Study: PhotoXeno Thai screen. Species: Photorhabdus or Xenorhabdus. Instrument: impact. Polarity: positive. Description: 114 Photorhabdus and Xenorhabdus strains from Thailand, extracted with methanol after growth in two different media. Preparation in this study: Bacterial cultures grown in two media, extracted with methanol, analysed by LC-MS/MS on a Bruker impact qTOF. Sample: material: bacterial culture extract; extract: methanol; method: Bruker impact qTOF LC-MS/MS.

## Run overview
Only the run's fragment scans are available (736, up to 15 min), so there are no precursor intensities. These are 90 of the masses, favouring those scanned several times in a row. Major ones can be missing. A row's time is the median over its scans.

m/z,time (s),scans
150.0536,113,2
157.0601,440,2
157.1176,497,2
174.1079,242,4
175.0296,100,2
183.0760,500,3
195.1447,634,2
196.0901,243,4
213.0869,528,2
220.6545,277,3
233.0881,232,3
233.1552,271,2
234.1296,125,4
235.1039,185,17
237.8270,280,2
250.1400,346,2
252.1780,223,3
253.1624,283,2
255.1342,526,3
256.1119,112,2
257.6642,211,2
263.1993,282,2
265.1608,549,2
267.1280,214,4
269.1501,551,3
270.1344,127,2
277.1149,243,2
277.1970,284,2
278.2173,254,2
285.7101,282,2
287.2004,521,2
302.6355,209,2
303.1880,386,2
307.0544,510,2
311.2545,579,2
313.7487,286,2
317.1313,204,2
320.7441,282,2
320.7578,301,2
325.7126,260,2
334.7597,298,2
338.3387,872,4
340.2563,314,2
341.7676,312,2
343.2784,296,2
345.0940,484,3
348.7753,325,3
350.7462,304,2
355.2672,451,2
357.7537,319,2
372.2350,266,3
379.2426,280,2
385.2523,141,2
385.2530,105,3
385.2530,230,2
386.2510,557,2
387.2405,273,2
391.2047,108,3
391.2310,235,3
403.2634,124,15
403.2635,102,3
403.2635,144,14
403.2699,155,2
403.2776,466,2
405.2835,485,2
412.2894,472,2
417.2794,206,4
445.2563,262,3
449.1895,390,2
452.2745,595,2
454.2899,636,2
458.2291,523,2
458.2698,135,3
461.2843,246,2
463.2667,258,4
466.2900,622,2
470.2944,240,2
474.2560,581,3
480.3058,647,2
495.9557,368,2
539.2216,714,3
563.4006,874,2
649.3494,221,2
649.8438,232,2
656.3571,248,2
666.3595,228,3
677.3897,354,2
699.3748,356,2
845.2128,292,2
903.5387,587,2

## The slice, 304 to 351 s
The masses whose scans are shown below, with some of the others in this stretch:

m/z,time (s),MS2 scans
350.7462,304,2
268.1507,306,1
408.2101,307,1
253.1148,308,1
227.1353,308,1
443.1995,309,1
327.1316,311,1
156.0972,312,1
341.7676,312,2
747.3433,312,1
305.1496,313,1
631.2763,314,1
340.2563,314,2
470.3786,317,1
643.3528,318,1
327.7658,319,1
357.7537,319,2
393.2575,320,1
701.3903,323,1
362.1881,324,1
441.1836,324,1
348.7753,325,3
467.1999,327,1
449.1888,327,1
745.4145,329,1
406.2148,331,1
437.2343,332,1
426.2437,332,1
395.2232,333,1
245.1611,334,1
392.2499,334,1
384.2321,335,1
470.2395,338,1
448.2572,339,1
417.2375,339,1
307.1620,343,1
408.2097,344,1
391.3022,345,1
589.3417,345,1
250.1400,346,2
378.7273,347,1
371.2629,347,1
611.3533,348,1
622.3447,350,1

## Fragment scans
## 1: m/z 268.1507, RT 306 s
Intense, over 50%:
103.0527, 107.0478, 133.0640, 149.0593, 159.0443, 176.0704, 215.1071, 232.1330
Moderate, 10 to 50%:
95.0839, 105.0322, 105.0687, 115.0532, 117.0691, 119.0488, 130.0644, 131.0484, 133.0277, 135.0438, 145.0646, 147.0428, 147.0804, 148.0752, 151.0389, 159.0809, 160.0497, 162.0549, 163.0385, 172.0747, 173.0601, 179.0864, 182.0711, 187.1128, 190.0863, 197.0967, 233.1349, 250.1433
The ion is best explained as C14H22NO4+.
Fragment ions:
- 95.0839 C7H11+
- 103.0527 C8H7+
- 105.0322 C7H5O+
- 105.0687 C8H9+
- 107.0478 C7H7O+
- 115.0532 C9H7+
- 117.0691 C9H9+
- 119.0488 C8H7O+
- 130.0644 C9H8N+
- 131.0484 C9H7O+
- 133.0277 C8H5O2+
- 133.0640 C9H9O+
- 135.0438 C8H7O2+
- 145.0646 C10H9O+
- 147.0428 C9H7O2+
- 147.0804 C10H11O+
- 148.0752 C9H10NO+
- 149.0593 C9H9O2+
- 151.0389 C8H7O3+
- 159.0809 C11H11O+
- 172.0747 C11H10NO+
- 173.0601 C11H9O2+
- 179.0864 C14H11+
- 187.1128 C13H15O+
- 190.0863 C11H12NO2+
- 197.0967 C14H13O+
- 215.1071 C14H15O2+ (loss of 2 H2O + NH3)
- 232.1330 C14H18NO2+ (loss of 2 H2O)
- 250.1433 C14H20NO3+ (loss of H2O)

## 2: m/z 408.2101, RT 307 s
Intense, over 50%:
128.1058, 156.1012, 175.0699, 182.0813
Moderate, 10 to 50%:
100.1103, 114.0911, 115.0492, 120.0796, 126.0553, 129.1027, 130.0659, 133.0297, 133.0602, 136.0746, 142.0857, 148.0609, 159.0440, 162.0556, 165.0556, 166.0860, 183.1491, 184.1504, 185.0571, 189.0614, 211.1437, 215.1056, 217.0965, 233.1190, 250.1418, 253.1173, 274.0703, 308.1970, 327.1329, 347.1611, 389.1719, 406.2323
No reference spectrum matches. Ranked ion formulas (unconfirmed): C20H30N3O6+, score 0.09. Fragments with one fitting formula: 100.1103 C6H14N+.

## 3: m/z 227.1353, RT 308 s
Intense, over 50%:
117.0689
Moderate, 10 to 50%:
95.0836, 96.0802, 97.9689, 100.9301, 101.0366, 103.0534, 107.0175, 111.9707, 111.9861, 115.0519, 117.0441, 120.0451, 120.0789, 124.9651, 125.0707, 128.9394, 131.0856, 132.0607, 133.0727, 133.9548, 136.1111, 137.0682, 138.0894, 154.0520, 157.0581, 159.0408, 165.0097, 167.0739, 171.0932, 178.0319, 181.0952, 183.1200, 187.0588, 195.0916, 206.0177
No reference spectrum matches. No confident formula. Neutral losses: C2H6O to 181.0952.

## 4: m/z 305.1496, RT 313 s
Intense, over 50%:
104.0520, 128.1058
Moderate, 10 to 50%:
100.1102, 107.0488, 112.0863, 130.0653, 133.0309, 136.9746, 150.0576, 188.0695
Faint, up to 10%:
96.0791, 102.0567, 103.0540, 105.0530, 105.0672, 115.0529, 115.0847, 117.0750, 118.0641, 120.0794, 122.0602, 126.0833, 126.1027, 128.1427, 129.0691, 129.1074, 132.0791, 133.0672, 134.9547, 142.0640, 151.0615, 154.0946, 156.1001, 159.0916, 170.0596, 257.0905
Ion C13H25N2O4S+, likely [M+H]+ of C13H24N2O4S; structure open. Confidence 0.94. Class: Carboxylic acids and derivatives.
Fragment ions:
- 96.0791 C6H10N+
- 100.1102 C6H14N+
- 103.0540 C8H7+
- 104.0520 C4H10NS+
- 107.0488 C7H7O+
- 115.0529 C9H7+
- 115.0847 C5H11N2O+
- 118.0641 C8H8N+
- 120.0794 C8H10N+
- 122.0602 C7H8NO+
- 128.1058 C7H14NO+
- 128.1427 C8H18N+
- 129.0691 C10H9+
- 130.0653 C9H8N+
- 132.0791 C9H10N+
- 133.0309 C5H9O2S+
- 133.0672 C6H13OS+
- 142.0640 C10H8N+
- 150.0576 C5H12NO2S+
- 156.1001 C8H14NO2+
- 159.0916 C10H11N2+

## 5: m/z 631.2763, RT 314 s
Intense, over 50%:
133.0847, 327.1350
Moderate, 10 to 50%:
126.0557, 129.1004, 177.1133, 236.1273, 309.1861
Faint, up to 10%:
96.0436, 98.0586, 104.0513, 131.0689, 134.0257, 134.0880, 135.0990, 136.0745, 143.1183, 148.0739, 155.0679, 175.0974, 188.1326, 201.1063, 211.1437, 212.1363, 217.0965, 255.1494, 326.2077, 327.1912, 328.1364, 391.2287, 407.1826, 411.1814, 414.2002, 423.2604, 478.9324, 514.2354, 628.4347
Elutes with scan 4, and the two masses fit one molecule, C13H24N2O4S, as [M+H]+ there and [2M+Na]+ here. That would make the ion C26H48N4NaO8S2+.
Fragment ions:
- 96.0436 C5H6NO+
- 104.0513 C4H10NS+
- 126.0557 C6H8NO2+
- 129.1004 C6H13N2O+
- 131.0689 C6H11O3+
- 133.0847 C6H13O3+
- 134.0257 C4H8NO2S+
- 136.0745 C8H10NO+
- 143.1183 C7H15N2O+
- 177.1133 C9H13N4+

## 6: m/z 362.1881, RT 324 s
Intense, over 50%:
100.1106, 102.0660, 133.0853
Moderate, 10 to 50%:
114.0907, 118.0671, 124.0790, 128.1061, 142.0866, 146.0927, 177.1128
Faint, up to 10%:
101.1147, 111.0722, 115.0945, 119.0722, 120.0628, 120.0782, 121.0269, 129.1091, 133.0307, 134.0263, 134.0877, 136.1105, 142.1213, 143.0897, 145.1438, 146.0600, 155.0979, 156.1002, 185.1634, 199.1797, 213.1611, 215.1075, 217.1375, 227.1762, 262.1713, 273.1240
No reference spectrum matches. No confident formula. Fragments with one fitting formula: 145.1438 C6H17N4+, 100.1106 C6H14N+.

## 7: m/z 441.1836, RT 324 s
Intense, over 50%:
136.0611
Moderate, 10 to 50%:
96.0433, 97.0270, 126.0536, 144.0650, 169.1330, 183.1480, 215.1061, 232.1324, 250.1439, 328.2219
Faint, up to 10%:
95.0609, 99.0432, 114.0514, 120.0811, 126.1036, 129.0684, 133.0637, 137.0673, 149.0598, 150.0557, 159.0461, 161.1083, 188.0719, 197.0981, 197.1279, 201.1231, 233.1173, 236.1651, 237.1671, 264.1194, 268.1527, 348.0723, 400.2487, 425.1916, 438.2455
Ion C20H29N2O9+, likely [M+H]+ of C20H28N2O9; structure open. A better scan would help confirm this. Confidence 0.71.
Fragment ions:
- 95.0609 C5H7N2+
- 96.0433 C5H6NO+
- 97.0270 C5H5O2+
- 99.0432 C5H7O2+
- 120.0811 C8H10N+
- 126.0536 C6H8NO2+
- 129.0684 C10H9+
- 133.0637 C9H9O+
- 136.0611 C4H10NO4+
- 144.0650 C6H10NO3+
- 149.0598 C9H9O2+
- 150.0557 C8H8NO2+
- 161.1083 C10H13N2+
- 169.1330 C9H17N2O+
- 183.1480 C10H19N2O+
- 197.1279 C10H17N2O2+
- 201.1231 C9H17N2O3+
- 215.1061 C14H15O2+
- 232.1324 C14H18NO2+
- 233.1173 C14H17O3+
- 236.1651 C14H22NO2+
- 250.1439 C14H20NO3+
- 264.1194 C14H18NO4+
- 268.1527 C14H22NO4+

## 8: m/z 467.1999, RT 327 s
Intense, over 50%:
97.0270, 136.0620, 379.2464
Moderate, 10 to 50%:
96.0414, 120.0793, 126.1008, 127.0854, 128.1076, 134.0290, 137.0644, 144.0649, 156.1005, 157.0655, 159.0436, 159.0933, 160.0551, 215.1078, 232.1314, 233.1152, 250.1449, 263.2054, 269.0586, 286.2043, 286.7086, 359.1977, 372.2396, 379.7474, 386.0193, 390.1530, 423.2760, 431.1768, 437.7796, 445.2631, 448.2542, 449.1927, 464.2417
Best ion formula, uncertain: C22H31N2O9+. Another ion of the same compound would help confirm this. Confidence 0.75.
Fragment ions:
- 97.0270 C5H5O2+
- 120.0793 C8H10N+
- 127.0854 C6H11N2O+
- 128.1076 C7H14NO+
- 144.0649 C6H10NO3+
- 156.1005 C8H14NO2+
- 157.0655 C11H9O+
- 159.0436 C10H7O2+
- 215.1078 C14H15O2+
- 232.1314 C14H18NO2+
- 233.1152 C14H17O3+
- 269.0586 C7H13N2O9+
- 359.1977 C20H27N2O4+
- 390.1530 C20H24NO7+ (loss of C2H7NO2)
- 431.1768 C22H27N2O7+ (loss of 2 H2O)
- 449.1927 C22H29N2O8+ (loss of H2O)

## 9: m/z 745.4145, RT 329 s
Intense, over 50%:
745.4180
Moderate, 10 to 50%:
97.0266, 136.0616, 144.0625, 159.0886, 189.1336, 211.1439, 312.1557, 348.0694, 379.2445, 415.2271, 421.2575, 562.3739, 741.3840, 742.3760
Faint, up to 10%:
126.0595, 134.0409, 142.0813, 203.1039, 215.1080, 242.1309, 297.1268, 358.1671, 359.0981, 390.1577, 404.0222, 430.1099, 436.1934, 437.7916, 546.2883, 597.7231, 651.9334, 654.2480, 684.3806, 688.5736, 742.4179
Best ion formula, uncertain: C32H66NaO17+. Another ion of the same compound would help confirm this.

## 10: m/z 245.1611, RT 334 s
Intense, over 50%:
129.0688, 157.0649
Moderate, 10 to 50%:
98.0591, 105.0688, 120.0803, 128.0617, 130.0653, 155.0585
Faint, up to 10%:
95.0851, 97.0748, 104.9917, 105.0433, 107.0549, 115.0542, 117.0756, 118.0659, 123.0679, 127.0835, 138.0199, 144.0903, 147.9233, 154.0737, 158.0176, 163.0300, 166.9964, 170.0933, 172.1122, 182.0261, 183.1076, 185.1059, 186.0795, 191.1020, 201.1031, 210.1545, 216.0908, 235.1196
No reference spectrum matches. Ranked ion formulas (unconfirmed): C15H21N2O+, score 0.31.

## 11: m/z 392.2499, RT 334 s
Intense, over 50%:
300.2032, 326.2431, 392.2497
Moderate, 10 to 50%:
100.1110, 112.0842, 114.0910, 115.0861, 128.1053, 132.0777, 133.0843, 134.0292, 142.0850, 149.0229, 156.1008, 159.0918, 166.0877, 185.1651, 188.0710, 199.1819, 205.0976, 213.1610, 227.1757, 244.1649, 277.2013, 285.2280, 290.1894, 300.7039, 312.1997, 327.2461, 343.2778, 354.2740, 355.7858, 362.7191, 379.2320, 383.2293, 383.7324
Best ion formula, uncertain: C21H34N3O4+. Confidence 0.51.
Fragment ions:
- 100.1110 C6H14N+
- 114.0910 C6H12NO+
- 115.0861 C5H11N2O+
- 128.1053 C7H14NO+
- 142.0850 C7H12NO2+
- 149.0229 C8H5O3+
- 156.1008 C8H14NO2+
- 159.0918 C10H11N2+
- 185.1651 C10H21N2O+
- 188.0710 C11H10NO2+
- 244.1649 C11H22N3O3+
- 300.2032 C18H26N3O+ (loss of C3H8O3)
- 326.2431 C17H32N3O3+ (loss of C4H2O)
- 392.2497 precursor

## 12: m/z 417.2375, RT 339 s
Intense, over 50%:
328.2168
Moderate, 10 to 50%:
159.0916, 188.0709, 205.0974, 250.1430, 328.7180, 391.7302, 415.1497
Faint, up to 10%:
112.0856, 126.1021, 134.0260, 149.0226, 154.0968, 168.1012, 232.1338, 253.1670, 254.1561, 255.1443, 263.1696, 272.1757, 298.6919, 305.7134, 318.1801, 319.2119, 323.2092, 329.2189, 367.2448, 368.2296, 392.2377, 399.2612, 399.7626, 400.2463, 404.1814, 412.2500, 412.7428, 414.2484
Best ion formula, uncertain: C23H33N2O5+. A better scan would help confirm this.

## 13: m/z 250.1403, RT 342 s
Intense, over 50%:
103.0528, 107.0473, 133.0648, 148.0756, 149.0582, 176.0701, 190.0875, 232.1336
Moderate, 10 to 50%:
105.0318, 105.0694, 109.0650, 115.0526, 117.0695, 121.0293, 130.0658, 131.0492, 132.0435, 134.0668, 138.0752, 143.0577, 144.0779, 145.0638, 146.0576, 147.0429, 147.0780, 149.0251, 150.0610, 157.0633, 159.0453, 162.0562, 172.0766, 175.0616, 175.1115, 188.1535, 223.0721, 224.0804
The ion is C14H20NO3+. Confidence 0.99.
Fragment ions:
- 103.0528 C8H7+
- 105.0318 C7H5O+
- 105.0694 C8H9+
- 107.0473 C7H7O+
- 109.0650 C7H9O+
- 115.0526 C9H7+
- 117.0695 C9H9+
- 121.0293 C7H5O2+
- 130.0658 C9H8N+
- 131.0492 C9H7O+
- 132.0435 C8H6NO+
- 133.0648 C9H9O+
- 145.0638 C10H9O+
- 146.0576 C9H8NO+
- 147.0429 C9H7O2+
- 147.0780 C10H11O+
- 148.0756 C9H10NO+
- 149.0582 C9H9O2+
- 157.0633 C11H9O+
- 172.0766 C11H10NO+
- 175.1115 C12H15O+ (loss of C2H5NO2)
- 176.0701 C10H10NO2+ (loss of C4H10O)
- 232.1336 C14H18NO2+ (loss of H2O)

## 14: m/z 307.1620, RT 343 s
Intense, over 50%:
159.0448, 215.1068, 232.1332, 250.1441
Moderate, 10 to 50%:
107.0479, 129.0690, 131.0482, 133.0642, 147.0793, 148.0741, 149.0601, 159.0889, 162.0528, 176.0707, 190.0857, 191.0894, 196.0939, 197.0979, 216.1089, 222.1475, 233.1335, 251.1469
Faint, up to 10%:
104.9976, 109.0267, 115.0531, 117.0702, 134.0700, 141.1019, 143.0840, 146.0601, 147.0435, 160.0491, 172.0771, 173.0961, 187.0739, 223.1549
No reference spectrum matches. Ranked ion formulas (unconfirmed): C16H23N2O4+, score 0.30. Neutral losses: C2H5NO2 to 232.1332.

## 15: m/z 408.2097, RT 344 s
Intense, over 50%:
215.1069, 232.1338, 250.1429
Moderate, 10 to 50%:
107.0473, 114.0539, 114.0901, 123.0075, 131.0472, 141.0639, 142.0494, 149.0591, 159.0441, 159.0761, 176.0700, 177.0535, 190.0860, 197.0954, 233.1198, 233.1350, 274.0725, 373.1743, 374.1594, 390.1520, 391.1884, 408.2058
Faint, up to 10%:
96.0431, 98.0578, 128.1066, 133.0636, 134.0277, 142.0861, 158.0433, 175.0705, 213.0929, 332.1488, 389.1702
Ion C20H30N3O6+, likely [M+H]+ of C20H29N3O6; structure open. Confidence 0.78. Class: Carboxylic acids and derivatives.
Fragment ions:
- 96.0431 C5H6NO+
- 98.0578 C5H8NO+
- 114.0539 C5H8NO2+
- 114.0901 C6H12NO+
- 128.1066 C7H14NO+
- 131.0472 C9H7O+
- 133.0636 C9H9O+
- 141.0639 C6H9N2O2+
- 142.0494 C6H8NO3+
- 142.0861 C7H12NO2+
- 149.0591 C9H9O2+
- 158.0433 C6H8NO4+
- 159.0441 C10H7O2+
- 159.0761 C6H11N2O3+
- 175.0705 C6H11N2O4+
- 176.0700 C10H10NO2+
- 177.0535 C10H9O3+
- 190.0860 C11H12NO2+
- 197.0954 C14H13O+
- 215.1069 C14H15O2+
- 232.1338 C14H18NO2+
- 250.1429 C14H20NO3+
- 332.1488 C18H22NO5+ (loss of C2H8N2O)
- 373.1743 C20H25N2O5+ (loss of H2O + NH3)
- 391.1884 C20H27N2O6+ (loss of NH3)
- 408.2058 precursor
Chance of each structure for C20H29N3O6 [M+H]+:
- CC(C)CC(NC(=O)CC(O)C(N)CC(N)=O)C1Cc2cccc(O)c2C(=O)O1 (in silico): 0.11
- other: 0.89

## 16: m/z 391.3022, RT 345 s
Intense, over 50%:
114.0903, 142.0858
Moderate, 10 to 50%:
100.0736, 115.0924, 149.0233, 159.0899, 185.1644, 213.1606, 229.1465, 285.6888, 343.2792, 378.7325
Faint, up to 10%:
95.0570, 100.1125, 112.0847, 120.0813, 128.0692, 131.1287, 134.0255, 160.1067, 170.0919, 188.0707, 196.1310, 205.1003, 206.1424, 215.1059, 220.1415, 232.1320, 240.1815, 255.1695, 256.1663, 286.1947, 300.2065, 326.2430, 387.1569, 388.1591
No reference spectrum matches. No confident formula. Fragments with one fitting formula: 131.1287 C5H15N4+, 100.1125 C6H14N+.

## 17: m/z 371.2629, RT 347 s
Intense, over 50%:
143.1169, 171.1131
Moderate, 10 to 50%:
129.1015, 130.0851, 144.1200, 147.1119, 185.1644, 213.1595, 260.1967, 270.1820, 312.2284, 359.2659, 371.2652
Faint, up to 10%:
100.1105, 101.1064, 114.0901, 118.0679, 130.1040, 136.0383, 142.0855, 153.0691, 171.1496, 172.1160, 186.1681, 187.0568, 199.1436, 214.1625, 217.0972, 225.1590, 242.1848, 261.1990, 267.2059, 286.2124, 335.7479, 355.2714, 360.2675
Best ion formula, uncertain: C23H35N2O2+. A better scan would help confirm this. Confidence 0.59.
Fragment ions:
- 100.1105 C6H14N+
- 114.0901 C6H12NO+
- 129.1015 C6H13N2O+
- 130.0851 C6H12NO2+
- 142.0855 C7H12NO2+
- 143.1169 C7H15N2O+
- 147.1119 C6H15N2O2+
- 171.1131 C8H15N2O2+
- 171.1496 C9H19N2O+
- 185.1644 C10H21N2O+
- 199.1436 C10H19N2O2+
- 213.1595 C11H21N2O2+
- 260.1967 C17H26NO+
- 270.1820 C18H24NO+
- 312.2284 C21H30NO+ (loss of C2H5NO)
- 371.2652 precursor

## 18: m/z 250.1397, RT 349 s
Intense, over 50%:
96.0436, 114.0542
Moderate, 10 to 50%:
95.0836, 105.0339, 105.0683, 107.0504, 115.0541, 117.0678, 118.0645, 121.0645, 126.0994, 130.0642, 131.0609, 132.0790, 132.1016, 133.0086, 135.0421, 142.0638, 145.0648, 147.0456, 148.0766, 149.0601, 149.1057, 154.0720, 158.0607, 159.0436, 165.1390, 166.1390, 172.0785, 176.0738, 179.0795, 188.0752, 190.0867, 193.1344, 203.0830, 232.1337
Best ion formula, uncertain: C14H20NO3+. A better scan would help confirm this. Confidence 0.84.
Fragment ions:
- 95.0836 C7H11+
- 96.0436 C5H6NO+
- 105.0339 C7H5O+
- 105.0683 C8H9+
- 107.0504 C7H7O+
- 114.0542 C5H8NO2+
- 115.0541 C9H7+
- 117.0678 C9H9+
- 118.0645 C8H8N+
- 121.0645 C8H9O+
- 130.0642 C9H8N+
- 132.0790 C9H10N+
- 132.1016 C6H14NO2+
- 135.0421 C8H7O2+
- 145.0648 C10H9O+
- 148.0766 C9H10NO+
- 149.0601 C9H9O2+
- 190.0867 C11H12NO2+ (loss of C3H8O)
- 232.1337 C14H18NO2+ (loss of H2O)

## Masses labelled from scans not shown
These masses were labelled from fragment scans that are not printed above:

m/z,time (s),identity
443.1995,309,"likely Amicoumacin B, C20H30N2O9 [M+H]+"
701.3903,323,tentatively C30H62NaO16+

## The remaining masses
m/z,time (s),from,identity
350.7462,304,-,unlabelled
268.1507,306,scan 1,C14H22NO4+
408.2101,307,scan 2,unlabelled
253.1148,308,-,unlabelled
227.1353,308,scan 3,unlabelled
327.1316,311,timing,probably [M+Na]+ of the molecule that gives 305.1496 (C13H24N2O4S)
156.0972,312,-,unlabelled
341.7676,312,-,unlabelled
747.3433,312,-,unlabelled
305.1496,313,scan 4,probably C13H24N2O4S [M+H]+
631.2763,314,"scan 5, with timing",probably [2M+Na]+ of the molecule that gives 305.1496 (C13H24N2O4S)
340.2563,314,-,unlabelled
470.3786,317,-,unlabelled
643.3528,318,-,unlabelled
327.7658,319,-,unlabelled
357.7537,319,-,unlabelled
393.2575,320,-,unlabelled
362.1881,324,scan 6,unlabelled
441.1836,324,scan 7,probably C20H28N2O9 [M+H]+
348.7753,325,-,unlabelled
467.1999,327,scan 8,tentatively C22H31N2O9+
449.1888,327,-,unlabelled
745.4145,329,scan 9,tentatively C32H66NaO17+
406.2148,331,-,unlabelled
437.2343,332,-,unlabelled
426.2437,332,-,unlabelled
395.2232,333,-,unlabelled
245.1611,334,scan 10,unlabelled
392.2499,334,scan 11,tentatively C21H34N3O4+
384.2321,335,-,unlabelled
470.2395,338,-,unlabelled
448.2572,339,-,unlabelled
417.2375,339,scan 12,tentatively C23H33N2O5+
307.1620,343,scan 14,unlabelled
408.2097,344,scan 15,probably C20H29N3O6 [M+H]+
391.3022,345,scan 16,unlabelled
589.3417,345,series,"probably an ethoxylated polymer, in a series with steps of C2H4O"
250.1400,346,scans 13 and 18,C14H20NO3+
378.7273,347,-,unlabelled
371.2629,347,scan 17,tentatively C23H35N2O2+
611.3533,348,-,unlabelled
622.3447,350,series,"probably an ethoxylated polymer, in a series with steps of C2H4O"

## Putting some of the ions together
- At 313 s, 3 masses probably come from one molecule, C13H24N2O4S: 305.1496 [M+H]+, 327.1316 [M+Na]+ and 631.2763 [2M+Na]+.